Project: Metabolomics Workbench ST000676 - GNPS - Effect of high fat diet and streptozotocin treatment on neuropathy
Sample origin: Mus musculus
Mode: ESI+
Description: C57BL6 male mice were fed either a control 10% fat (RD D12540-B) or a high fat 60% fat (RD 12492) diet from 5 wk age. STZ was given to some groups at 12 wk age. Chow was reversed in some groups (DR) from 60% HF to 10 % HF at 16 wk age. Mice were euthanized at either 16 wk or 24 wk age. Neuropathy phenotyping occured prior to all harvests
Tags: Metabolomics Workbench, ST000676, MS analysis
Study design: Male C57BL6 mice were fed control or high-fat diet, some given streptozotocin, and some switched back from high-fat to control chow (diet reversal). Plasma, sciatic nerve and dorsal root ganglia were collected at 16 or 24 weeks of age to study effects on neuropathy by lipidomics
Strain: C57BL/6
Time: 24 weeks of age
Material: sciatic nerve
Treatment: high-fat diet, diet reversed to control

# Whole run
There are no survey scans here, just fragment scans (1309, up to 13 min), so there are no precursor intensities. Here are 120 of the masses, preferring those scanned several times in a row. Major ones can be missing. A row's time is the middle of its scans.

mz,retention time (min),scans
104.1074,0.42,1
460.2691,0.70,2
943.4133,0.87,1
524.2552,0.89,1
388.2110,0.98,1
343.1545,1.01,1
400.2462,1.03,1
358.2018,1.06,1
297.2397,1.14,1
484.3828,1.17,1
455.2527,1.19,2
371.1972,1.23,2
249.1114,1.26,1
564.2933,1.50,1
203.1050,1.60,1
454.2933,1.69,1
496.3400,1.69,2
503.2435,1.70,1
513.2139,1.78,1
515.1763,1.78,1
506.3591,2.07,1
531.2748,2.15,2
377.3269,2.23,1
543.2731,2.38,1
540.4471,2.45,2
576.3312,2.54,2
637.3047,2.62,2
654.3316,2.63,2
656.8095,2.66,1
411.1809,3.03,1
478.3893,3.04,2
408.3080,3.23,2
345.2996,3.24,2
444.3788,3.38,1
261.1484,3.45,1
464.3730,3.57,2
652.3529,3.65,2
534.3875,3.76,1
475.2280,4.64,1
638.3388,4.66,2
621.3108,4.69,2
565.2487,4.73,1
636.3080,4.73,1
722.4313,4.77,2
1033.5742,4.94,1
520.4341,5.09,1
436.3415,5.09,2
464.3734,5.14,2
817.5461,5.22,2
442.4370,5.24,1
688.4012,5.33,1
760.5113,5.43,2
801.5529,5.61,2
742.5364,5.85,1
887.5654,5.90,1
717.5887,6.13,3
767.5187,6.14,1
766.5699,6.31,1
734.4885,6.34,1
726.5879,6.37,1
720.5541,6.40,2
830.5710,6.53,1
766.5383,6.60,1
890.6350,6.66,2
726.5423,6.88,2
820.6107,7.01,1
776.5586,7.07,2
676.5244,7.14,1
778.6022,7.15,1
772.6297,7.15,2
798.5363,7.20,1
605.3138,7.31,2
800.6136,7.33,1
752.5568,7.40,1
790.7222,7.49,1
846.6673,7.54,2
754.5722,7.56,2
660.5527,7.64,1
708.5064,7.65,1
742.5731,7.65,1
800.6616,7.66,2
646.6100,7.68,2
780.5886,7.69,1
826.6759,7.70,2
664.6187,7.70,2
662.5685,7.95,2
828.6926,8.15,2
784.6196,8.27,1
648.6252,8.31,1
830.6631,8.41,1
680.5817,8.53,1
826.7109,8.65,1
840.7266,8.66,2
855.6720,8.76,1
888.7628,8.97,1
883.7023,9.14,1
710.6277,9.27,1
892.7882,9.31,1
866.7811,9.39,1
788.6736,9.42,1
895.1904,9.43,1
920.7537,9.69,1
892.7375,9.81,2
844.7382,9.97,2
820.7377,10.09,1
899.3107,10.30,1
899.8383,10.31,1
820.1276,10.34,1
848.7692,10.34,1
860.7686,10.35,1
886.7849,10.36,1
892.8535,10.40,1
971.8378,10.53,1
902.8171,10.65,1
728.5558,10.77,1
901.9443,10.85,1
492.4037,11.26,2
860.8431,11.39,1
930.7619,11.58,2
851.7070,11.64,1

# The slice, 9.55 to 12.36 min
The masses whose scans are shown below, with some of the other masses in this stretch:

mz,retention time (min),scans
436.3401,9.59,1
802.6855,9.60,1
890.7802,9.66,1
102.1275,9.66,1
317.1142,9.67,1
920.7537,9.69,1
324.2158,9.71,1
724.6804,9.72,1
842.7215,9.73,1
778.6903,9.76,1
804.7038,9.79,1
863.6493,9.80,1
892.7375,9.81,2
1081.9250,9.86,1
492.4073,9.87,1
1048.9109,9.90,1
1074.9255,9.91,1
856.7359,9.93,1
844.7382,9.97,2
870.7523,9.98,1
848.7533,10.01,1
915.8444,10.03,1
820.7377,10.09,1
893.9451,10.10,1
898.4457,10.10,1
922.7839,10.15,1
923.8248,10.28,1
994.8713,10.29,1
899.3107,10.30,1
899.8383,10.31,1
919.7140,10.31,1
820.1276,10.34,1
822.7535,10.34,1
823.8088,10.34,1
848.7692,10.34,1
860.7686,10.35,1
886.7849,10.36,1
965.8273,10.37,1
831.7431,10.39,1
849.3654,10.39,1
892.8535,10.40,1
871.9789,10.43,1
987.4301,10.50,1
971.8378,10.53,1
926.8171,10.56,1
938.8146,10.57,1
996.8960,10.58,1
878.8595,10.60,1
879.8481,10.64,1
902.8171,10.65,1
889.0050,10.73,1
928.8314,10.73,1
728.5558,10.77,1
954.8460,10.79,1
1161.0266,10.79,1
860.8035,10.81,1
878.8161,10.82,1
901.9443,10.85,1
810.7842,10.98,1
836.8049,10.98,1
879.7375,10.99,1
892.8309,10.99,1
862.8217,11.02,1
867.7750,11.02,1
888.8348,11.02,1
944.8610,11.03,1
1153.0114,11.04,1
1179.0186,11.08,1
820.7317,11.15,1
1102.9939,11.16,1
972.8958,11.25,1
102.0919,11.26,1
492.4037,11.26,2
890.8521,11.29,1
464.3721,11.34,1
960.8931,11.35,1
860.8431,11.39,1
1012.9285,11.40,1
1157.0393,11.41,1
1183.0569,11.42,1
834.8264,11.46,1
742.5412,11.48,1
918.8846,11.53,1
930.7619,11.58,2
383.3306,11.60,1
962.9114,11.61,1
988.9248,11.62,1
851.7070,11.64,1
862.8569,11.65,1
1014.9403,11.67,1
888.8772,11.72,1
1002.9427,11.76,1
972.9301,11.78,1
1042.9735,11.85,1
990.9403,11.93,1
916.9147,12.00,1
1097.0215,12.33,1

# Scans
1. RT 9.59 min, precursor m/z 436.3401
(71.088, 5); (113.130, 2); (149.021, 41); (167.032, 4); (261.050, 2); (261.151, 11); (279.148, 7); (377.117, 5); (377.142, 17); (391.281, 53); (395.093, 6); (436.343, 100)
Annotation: The ion is C26H46NO4+. A better scan would help confirm this.

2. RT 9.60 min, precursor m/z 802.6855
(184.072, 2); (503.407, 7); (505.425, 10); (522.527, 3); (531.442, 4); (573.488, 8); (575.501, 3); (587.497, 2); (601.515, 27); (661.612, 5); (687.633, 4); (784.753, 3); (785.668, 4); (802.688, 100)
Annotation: Ion formula probably C50H92NO6+.
Peaks:
- 802.688 C50H92NO6+ precursor
- 785.668 C50H89O6+
- 661.612 C43H81O4+
- 601.515 C39H69O4+
- 587.497 C38H67O4+
- 575.501 C37H67O4+
- 573.488 C37H65O4+
- 531.442 C34H59O4+
- 505.425 C32H57O4+
- 503.407 C32H55O4+

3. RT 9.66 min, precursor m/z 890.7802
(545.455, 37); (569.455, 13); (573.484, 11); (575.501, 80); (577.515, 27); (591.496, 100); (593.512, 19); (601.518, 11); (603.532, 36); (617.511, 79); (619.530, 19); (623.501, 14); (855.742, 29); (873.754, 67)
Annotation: Ion formula probably C55H104NO7+.
Peaks:
- 873.754 C55H101O7+
- 855.742 C55H99O6+
- 619.530 C39H71O5+
- 617.511 C39H69O5+
- 603.532 C39H71O4+
- 601.518 C39H69O4+
- 593.512 C37H69O5+
- 591.496 C37H67O5+
- 577.515 C37H69O4+
- 575.501 C37H67O4+
- 573.484 C37H65O4+
- 545.455 C35H61O4+

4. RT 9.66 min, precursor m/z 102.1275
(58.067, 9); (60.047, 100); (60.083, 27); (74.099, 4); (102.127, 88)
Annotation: Ion formula probably C6H16N+. Much of the strong signal is not assigned to this ion.

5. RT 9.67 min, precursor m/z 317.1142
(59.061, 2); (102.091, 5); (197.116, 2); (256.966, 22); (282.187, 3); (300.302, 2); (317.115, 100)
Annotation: Ion formula probably C16H22KO4+. This ion alone may not settle the call.

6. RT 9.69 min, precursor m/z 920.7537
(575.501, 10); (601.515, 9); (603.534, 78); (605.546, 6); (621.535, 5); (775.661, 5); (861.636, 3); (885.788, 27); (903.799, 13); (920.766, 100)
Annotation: Ion formula probably C59H100NO6+.

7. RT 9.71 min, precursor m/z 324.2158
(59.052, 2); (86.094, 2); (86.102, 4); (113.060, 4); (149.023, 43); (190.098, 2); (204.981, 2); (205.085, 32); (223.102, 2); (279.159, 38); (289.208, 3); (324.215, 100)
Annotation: The ion is C18H30NO4+. A better scan would help confirm this. Estimated probability 0.92.
Peaks:
- 324.215 C18H30NO4+ precursor
- 279.159 C16H23O4+
- 149.023 C8H5O3+
- 113.060 C6H9O2+

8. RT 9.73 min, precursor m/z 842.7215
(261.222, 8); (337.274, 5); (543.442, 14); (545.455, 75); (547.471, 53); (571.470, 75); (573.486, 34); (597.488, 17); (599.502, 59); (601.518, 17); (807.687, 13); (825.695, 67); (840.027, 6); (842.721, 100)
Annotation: [M+NH4]+ of TG 50:5, C53H92O6 (rule-based lipid annotation). Sum composition; the individual chains are not resolved.
Peaks:
- 842.721 C53H96NO6+ precursor
- 825.695 C53H93O6+
- 807.687 C53H91O5+
- 601.518 C39H69O4+
- 599.502 C39H67O4+
- 597.488 C39H65O4+
- 573.486 C37H65O4+
- 571.470 C37H63O4+
- 547.471 C35H63O4+
- 545.455 C35H61O4+
- 543.442 C35H59O4+
- 337.274 C21H37O3+
- 261.222 C18H29O+

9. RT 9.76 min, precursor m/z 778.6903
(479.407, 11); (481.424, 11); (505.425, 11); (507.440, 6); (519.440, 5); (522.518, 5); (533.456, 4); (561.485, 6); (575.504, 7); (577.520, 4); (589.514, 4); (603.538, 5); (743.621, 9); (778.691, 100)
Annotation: The ion is C48H92NO6+. Estimated probability 1.00. Class: Glycerolipids.
Peaks:
- 778.691 C48H92NO6+ precursor
- 589.514 C38H69O4+
- 577.520 C37H69O4+
- 575.504 C37H67O4+
- 561.485 C36H65O4+
- 533.456 C34H61O4+
- 519.440 C33H59O4+
- 507.440 C32H59O4+
- 505.425 C32H57O4+
- 481.424 C30H57O4+
- 479.407 C30H55O4+

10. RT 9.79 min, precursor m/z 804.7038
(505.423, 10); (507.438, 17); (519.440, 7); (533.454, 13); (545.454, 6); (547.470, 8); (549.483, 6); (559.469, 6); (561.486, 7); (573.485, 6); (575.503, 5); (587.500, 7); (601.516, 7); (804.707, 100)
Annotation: The ion is C50H94NO6+. Estimated probability 0.99. Class: Glycerolipids.
Peaks:
- 804.707 C50H94NO6+ precursor
- 601.516 C39H69O4+
- 587.500 C38H67O4+
- 575.503 C37H67O4+
- 573.485 C37H65O4+
- 561.486 C36H65O4+
- 559.469 C36H63O4+
- 549.483 C35H65O4+
- 547.470 C35H63O4+
- 545.454 C35H61O4+
- 533.454 C34H61O4+
- 519.440 C33H59O4+
- 507.438 C32H59O4+
- 505.423 C32H57O4+

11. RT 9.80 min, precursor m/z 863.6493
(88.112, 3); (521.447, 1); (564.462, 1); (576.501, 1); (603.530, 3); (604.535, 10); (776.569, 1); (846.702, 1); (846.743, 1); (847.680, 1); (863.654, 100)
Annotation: Appears at about the same time as scan 8, and together they fit one molecule, C53H92O6, as [M+NH4]+ there and [M+K]+ here. The ion is then C53H92KO6+.
Peaks:
- 863.654 C53H92KO6+ precursor
- 604.535 C41H73K+•
- 603.530 C39H71O4+
- 521.447 C35H62K+

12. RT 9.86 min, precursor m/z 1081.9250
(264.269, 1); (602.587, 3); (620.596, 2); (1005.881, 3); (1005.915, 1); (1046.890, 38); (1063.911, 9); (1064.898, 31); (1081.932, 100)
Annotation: C64H125N2O10+; most likely C64H121NO10 as [M+NH4]+. No structure assigned. Estimated probability 0.97.
Peaks:
- 1081.932 C64H125N2O10+ precursor
- 1064.898 C64H122NO10+
- 1046.890 C64H120NO9+
- 1005.881 C61H117N2O8+
- 620.596 C40H78NO3+
- 602.587 C40H76NO2+
Possible structures for C64H121NO10 [M+NH4]+ (probability):
- CCCCCCCCCCCCCC=CC(O)C(COC1OC(CO)C(O)C(O)C1O)NC(=O)CCCCCCCCCC=CCCCCCCCCCCCCCCOC(=O)CCCCCCCCCCCCC, p=0.09
- CCCCCCC=CCCCCCCCCCC(=O)OC1C(OCC(NC(=O)C(O)CCCCCCCCCCCCCCCCCCCC)C(O)C=CCCCCCCCCCCCCC)OC(CO)C(O)C1O, p=0.05
- CCCCCCCCC=CCCCCCCCC(=O)OCCCCCCCCCCCCCCCCCCCCCCCCCC(=O)NC(COC1OC(CO)C(O)C(O)C1O)C(O)C=CCCCCCCCCC, p=0.04
- CCCCCCCCC=CCCCCCCCC(=O)OCCCCCCCCCCCCCCCCCCCCCC(=O)NC(COC1OC(CO)C(O)C(O)C1O)C(O)C=CCCCCCCCCCCCCC (in silico), p=0.04
- CCCCCCCCC=CCCCCCCCC(=O)OCCCCCCCCCCCCCCCCCCCCCCCC(=O)NC(COC1OC(CO)C(O)C(O)C1O)C(O)C=CCCCCCCCCCCC (in silico), p=0.03
- none of these, p=0.75

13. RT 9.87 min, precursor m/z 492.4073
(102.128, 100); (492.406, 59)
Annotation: Ion formula probably C30H54NO4+. Estimated probability 0.74.
Peaks:
- 492.406 C30H54NO4+ precursor
- 102.128 C6H16N+

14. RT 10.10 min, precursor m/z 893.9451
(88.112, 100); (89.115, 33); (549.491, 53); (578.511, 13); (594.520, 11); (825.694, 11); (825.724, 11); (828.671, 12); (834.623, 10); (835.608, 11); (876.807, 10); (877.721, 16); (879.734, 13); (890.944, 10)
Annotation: Fragments with one fitting formula: 88.112 C5H14N+.

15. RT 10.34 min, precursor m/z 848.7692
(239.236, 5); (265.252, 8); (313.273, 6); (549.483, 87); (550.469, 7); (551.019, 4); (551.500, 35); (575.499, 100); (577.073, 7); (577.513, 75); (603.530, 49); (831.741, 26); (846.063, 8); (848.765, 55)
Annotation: [M+NH4]+ of TG 50:2, C53H98O6 (rule-based lipid annotation).
Peaks:
- 848.765 C53H102NO6+ precursor
- 831.741 C53H99O6+
- 603.530 C39H71O4+
- 577.513 C37H69O4+
- 575.499 C37H67O4+
- 551.500 C35H67O4+
- 549.483 C35H65O4+
- 313.273 C19H37O3+
- 265.252 C18H33O+
- 239.236 C16H31O+

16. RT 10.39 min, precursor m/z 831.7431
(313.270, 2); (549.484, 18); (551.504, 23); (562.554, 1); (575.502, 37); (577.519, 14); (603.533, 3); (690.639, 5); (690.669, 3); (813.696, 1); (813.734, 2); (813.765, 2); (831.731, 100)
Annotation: Comes out with scan 15, and together they fit one molecule, C53H98O6, as [M+NH4]+ there and [M+H]+ here. That would make the ion C53H99O6+.
Peaks:
- 813.734 C53H97O5+
- 603.533 C39H71O4+
- 577.519 C37H69O4+
- 575.502 C37H67O4+
- 551.504 C35H67O4+
- 549.484 C35H65O4+

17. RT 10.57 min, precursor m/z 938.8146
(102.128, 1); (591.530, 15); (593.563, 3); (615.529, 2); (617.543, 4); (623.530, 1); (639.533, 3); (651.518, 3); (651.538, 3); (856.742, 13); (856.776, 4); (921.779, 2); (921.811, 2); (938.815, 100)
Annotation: The ion is C60H108NO6+. Estimated probability 0.99. Class: Glycerolipids.
Peaks:
- 938.815 C60H108NO6+ precursor
- 921.811 C60H107NO5+•
- 856.776 C55H102NO5+
- 856.742 C54H98NO6+
- 651.538 C39H73NO6+•
- 651.518 C42H69NO4+•
- 639.533 C42H71O4+
- 615.529 C40H71O4+
- 593.563 C42H73O+
- 591.530 C38H71O4+

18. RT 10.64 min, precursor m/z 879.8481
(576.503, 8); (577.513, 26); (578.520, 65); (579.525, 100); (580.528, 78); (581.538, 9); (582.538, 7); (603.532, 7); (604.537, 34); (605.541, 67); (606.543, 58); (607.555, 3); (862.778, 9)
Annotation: Ion formula probably C56H112NO5+. What was isolated is the M+1 isotope of that ion.

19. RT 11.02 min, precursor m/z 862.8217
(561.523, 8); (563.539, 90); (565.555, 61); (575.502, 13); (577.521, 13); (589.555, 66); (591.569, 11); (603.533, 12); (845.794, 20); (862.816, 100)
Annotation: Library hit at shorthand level: TG O-52:2 | C55H104O5 | [M+NH4]+. Belongs to ether triacylglycerol.
Peaks:
- 862.816 C55H108NO5+ precursor
- 845.794 C55H105O5+
- 591.569 C39H75O3+
- 589.555 C39H73O3+
- 565.555 C37H73O3+
- 563.539 C37H71O3+
- 561.523 C37H69O3+

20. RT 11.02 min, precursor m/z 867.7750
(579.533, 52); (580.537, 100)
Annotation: Comes out with scan 19, and the two masses fit one molecule, C55H104O5, as [M+NH4]+ there and [M+Na]+ here. So this ion is probably C55H104NaO5+.

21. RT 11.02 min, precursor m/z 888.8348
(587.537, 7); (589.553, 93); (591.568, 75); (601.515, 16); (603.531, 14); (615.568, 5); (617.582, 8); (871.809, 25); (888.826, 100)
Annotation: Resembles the [M+NH4]+ spectrum of TG 56:2 (m/z 932.8641); the precursor differs by -C2H4O. That gives C57H106O5 ([M+NH4]+). The formula is firmer than the structure.
Peaks:
- 888.826 C57H110NO5+ precursor
- 617.582 C41H77O3+
- 615.568 C41H75O3+
- 603.531 C39H71O4+
- 591.568 C39H75O3+
- 589.553 C39H73O3+
- 587.537 C39H71O3+

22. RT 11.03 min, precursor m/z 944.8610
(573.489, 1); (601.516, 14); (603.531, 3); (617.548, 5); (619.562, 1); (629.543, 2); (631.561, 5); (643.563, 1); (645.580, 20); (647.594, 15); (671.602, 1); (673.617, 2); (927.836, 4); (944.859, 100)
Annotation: Lipid: TG 57:3 (C60H110O6, [M+NH4]+). Only the total of carbons and double bonds is known.
Peaks:
- 944.859 C60H114NO6+ precursor
- 927.836 C60H111O6+
- 647.594 C42H79O4+
- 645.580 C42H77O4+
- 643.563 C42H75O4+
- 631.561 C41H75O4+
- 619.562 C40H75O4+
- 617.548 C40H73O4+
- 603.531 C39H71O4+
- 601.516 C39H69O4+
- 573.489 C37H65O4+

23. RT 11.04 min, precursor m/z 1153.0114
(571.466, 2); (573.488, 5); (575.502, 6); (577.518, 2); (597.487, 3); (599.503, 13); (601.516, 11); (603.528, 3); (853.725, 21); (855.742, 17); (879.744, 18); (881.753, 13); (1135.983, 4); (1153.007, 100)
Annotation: C73H134NO8+; most likely C73H130O8 as [M+NH4]+. No structure assigned. Estimated probability 0.98. Class: Glycerolipids.
Peaks:
- 1153.007 C73H134NO8+ precursor
- 1135.983 C73H131O8+
- 881.753 C57H101O6+
- 879.744 C57H99O6+
- 855.742 C55H99O6+
- 853.725 C55H97O6+

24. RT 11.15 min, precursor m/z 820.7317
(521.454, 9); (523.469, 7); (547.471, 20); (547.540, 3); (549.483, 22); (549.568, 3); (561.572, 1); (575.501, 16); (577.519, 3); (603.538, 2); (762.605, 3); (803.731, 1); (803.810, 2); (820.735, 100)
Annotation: C51H98NO6+; most likely C51H94O6 as [M+NH4]+. No structure assigned. Estimated probability 0.96. Class: Glycerolipids.
Peaks:
- 820.735 C51H98NO6+ precursor
- 577.519 C37H69O4+
- 575.501 C37H67O4+
- 549.483 C35H65O4+
- 547.540 C37H71O2+
- 547.471 C35H63O4+
- 523.469 C33H63O4+
- 521.454 C33H61O4+

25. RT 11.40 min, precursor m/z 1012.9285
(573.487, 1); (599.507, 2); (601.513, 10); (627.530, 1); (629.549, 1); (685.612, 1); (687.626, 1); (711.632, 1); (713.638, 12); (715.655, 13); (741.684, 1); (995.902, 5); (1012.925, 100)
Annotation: Lipid: TG 62:4 (C65H118O6, [M+NH4]+).
Peaks:
- 1012.925 C65H122NO6+ precursor
- 995.902 C65H119O6+
- 715.655 C47H87O4+
- 713.638 C47H85O4+
- 711.632 C47H83O4+
- 687.626 C45H83O4+
- 685.612 C45H81O4+
- 629.549 C41H73O4+
- 627.530 C41H71O4+
- 601.513 C39H69O4+
- 573.487 C37H65O4+

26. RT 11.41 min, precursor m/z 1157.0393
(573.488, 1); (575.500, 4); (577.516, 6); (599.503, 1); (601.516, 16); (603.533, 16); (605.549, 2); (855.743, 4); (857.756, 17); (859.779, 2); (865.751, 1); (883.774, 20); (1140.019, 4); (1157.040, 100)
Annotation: C73H138NO8+; most likely C73H134O8 as [M+NH4]+. No structure assigned. Estimated probability 0.97. Class: Glycerolipids.
Peaks:
- 1157.040 C73H138NO8+ precursor
- 1140.019 C73H135O8+
- 883.774 C57H103O6+
- 865.751 C53H101O8+
- 857.756 C55H101O6+
- 855.743 C55H99O6+
Possible structures for C73H134O8 [M+NH4]+ (probability):
- CCCCCC=CCC=CCCCCCCCC(=O)OC(COC(=O)CCCCCCCC=CCCCCCCCC)COC(=O)CCCCCC(CCCCCCCCCCC)OC(=O)CCCCCCCCCCCCCCC (in silico), p=0.06
- CCCCCC=CCC=CCCCCCCCC(=O)OC(COC(=O)CCCCCCCC=CCCCCCCCC)COC(=O)CCCCCCCC(CCCCCCCCC)OC(=O)CCCCCCCCCCCCCCC (in silico), p=0.05
- CCCCCC=CCC=CCCCCCCCC(=O)OC(COC(=O)CCCCCCCC=CCCCCCCCC)COC(=O)CCCC(CCCCCCCCCCCCC)OC(=O)CCCCCCCCCCCCCCC (in silico), p=0.03
- none of these, p=0.86

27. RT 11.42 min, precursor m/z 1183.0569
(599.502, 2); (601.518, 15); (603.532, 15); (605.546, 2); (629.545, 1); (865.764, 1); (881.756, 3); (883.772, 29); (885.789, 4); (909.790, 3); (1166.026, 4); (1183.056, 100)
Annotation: C75H140NO8+; most likely C75H136O8 as [M+NH4]+. No structure assigned. Estimated probability 0.94. Class: Glycerolipids.
Peaks:
- 1183.056 C75H140NO8+ precursor
- 1166.026 C75H137O8+
- 909.790 C59H105O6+
- 885.789 C57H105O6+
- 883.772 C57H103O6+
- 881.756 C57H101O6+

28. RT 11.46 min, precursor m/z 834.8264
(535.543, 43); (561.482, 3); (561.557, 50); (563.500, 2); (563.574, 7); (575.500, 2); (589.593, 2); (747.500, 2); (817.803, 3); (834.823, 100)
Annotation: Ion formula probably C54H108NO4+. Estimated probability 0.63.
Peaks:
- 834.823 C54H108NO4+ precursor
- 817.803 C54H105O4+
- 589.593 C40H77O2+
- 563.574 C38H75O2+
- 561.557 C38H73O2+
- 535.543 C36H71O2+

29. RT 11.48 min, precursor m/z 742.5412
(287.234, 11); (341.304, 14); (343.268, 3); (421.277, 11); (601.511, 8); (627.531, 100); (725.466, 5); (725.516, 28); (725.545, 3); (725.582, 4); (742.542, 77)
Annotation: The ion is C41H77NO8P+. Estimated probability 0.95. Class: Glycerophospholipids.
Peaks:
- 742.542 C41H77NO8P+ precursor
- 341.304 C21H41O3+

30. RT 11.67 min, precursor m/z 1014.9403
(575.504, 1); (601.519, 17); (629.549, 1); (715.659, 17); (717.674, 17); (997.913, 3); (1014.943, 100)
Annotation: Level 3: TG 62:3 | C65H120O6 | [M+NH4]+. Sum composition; the individual chains are not resolved.
Peaks:
- 1014.943 C65H124NO6+ precursor
- 997.913 C65H121O6+
- 717.674 C47H89O4+
- 715.659 C47H87O4+
- 629.549 C41H73O4+
- 601.519 C39H69O4+

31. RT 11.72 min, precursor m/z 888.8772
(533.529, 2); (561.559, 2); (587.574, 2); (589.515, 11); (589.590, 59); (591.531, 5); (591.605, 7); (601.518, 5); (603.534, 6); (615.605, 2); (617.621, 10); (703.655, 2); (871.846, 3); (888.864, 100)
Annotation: Formula C58H110O4 ([M+NH4]+), rings plus double bonds: 4. No structure assigned.
Peaks:
- 888.864 C58H114NO4+ precursor
- 871.846 C58H111O4+
- 703.655 C46H87O4+
- 617.621 C42H81O2+
- 591.605 C40H79O2+
- 591.531 C38H71O4+
- 589.590 C40H77O2+

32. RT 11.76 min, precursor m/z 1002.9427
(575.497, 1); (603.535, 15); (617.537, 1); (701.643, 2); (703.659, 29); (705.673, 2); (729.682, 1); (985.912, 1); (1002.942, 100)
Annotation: [M+NH4]+ of TG 61:2, C64H120O6 (rule-based lipid annotation).
Peaks:
- 1002.942 C64H124NO6+ precursor
- 705.673 C46H89O4+
- 703.659 C46H87O4+
- 701.643 C46H85O4+
- 603.535 C39H71O4+

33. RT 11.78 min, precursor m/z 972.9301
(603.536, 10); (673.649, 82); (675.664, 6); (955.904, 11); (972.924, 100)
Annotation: Best formula C63H118O5 as [M+NH4]+; not identified further.
Peaks:
- 972.924 C63H122NO5+ precursor
- 955.904 C63H119O5+
- 675.664 C45H87O3+
- 673.649 C45H85O3+
- 603.536 C39H71O4+

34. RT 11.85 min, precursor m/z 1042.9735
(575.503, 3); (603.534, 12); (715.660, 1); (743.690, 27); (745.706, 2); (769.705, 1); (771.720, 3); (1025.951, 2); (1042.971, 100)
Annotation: Ion formula probably C67H128NO6+.
Peaks:
- 1042.971 C67H128NO6+ precursor
- 1025.951 C67H125O6+
- 771.720 C51H95O4+
- 769.705 C51H93O4+
- 745.706 C49H93O4+
- 743.690 C49H91O4+
- 603.534 C39H71O4+
- 575.503 C37H67O4+

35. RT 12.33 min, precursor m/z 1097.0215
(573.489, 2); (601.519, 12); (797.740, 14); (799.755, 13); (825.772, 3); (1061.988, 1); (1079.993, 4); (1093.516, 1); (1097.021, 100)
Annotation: C71H134NO6+; most likely C71H130O6 as [M+NH4]+. No structure assigned. Estimated probability 0.98. Class: Glycerolipids.
Peaks:
- 1097.021 C71H134NO6+ precursor
- 1079.993 C71H131O6+
- 825.772 C55H101O4+
- 799.755 C53H99O4+
- 797.740 C53H97O4+

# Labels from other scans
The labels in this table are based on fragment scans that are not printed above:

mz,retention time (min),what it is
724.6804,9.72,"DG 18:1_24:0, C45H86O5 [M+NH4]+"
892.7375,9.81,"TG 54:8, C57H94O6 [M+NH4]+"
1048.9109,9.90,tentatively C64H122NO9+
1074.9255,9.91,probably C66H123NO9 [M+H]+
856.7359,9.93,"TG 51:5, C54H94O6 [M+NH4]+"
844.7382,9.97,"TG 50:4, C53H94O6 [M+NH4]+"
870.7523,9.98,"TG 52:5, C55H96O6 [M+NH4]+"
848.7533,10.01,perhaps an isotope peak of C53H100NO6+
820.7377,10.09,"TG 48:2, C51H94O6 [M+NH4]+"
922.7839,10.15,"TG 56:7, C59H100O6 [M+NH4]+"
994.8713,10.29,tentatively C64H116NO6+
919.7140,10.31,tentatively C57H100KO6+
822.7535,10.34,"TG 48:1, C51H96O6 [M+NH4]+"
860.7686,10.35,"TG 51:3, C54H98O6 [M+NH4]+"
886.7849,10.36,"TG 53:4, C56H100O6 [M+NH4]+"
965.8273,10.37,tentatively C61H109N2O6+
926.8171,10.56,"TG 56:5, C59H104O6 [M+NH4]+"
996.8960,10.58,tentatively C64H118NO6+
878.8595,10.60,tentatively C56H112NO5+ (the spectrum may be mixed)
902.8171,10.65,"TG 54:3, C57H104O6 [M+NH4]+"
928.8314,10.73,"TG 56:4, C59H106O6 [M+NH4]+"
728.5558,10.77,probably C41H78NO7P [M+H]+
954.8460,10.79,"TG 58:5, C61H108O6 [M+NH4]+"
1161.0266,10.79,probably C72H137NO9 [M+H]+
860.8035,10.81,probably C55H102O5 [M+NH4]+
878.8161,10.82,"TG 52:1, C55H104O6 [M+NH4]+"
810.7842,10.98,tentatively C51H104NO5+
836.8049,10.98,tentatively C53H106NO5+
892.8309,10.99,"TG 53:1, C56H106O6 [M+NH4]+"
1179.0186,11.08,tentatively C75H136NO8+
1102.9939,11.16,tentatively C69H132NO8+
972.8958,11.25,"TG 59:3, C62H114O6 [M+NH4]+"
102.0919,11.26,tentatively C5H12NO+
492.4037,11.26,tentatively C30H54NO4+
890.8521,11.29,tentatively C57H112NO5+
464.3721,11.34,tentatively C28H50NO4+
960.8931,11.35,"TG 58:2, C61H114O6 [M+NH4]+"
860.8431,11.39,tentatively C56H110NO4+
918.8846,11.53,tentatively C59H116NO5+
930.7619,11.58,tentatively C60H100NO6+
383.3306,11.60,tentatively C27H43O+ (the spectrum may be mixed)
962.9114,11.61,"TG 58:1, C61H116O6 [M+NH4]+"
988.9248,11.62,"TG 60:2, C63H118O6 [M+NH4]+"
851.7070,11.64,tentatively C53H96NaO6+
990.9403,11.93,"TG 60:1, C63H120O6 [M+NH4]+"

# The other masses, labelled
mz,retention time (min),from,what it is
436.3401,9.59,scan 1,probably C26H46NO4+
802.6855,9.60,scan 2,tentatively C50H92NO6+
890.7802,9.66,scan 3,tentatively C55H104NO7+
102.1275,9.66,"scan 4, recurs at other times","tentatively C6H16N+ (the spectrum may be mixed) (perhaps background, or a peak's tail)"
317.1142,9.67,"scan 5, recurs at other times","tentatively C16H22KO4+ (perhaps background, or a peak's tail)"
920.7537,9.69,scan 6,perhaps an isotope peak of C59H100NO6+
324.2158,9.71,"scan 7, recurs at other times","probably C18H30NO4+ (perhaps background, or a peak's tail)"
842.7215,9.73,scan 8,"TG 50:5, C53H92O6 [M+NH4]+"
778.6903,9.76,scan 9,C48H92NO6+
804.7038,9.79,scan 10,C50H94NO6+
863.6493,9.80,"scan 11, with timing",probably [M+K]+ of the molecule that gives 842.7215 (TG 50:5)
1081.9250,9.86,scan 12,probably C64H121NO10 [M+NH4]+
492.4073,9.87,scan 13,tentatively C30H54NO4+
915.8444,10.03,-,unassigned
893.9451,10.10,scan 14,unassigned
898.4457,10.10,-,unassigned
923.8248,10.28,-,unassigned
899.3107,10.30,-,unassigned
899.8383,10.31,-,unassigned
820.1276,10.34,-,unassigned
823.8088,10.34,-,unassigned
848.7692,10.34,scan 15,"TG 50:2, C53H98O6 [M+NH4]+"
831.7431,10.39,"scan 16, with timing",probably [M+H]+ of the molecule that gives 848.7692 (TG 50:2)
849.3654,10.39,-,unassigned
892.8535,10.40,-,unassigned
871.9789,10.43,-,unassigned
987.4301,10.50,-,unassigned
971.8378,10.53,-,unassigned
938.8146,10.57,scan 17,C60H108NO6+
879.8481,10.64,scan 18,perhaps an isotope peak of C56H112NO5+
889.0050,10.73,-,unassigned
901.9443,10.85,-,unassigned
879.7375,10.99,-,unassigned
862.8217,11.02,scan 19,"putatively TG O-52:2, C55H104O5 [M+NH4]+"
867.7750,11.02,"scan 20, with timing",probably [M+Na]+ of the molecule that gives 862.8217 (putatively TG O-52:2)
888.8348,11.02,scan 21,probably C57H106O5 [M+NH4]+
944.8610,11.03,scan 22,"TG 57:3, C60H110O6 [M+NH4]+"
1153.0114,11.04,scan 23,probably C73H130O8 [M+NH4]+
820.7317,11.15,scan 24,probably C51H94O6 [M+NH4]+
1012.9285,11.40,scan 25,"TG 62:4, C65H118O6 [M+NH4]+"
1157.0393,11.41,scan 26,probably C73H134O8 [M+NH4]+
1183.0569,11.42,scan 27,probably C75H136O8 [M+NH4]+
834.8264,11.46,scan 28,tentatively C54H108NO4+
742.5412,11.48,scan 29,C41H77NO8P+
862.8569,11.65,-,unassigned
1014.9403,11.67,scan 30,"TG 62:3, C65H120O6 [M+NH4]+"
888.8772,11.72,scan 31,probably C58H110O4 [M+NH4]+
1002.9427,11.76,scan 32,"TG 61:2, C64H120O6 [M+NH4]+"
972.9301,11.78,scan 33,probably C63H118O5 [M+NH4]+
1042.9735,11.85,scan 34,tentatively C67H128NO6+
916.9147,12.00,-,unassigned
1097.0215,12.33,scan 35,probably C71H130O6 [M+NH4]+

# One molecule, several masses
- At 9.73 min, 2 masses probably come from one molecule, TG 50:5 (C53H92O6): 842.7215 [M+NH4]+ and 863.6493 [M+K]+.
- At 10.34 min, 2 masses probably come from one molecule, TG 50:2 (C53H98O6): 848.7692 [M+NH4]+ and 831.7431 [M+H]+.
- At 11.02 min, 2 masses probably come from one molecule, putatively TG O-52:2 (C55H104O5): 862.8217 [M+NH4]+ and 867.7750 [M+Na]+.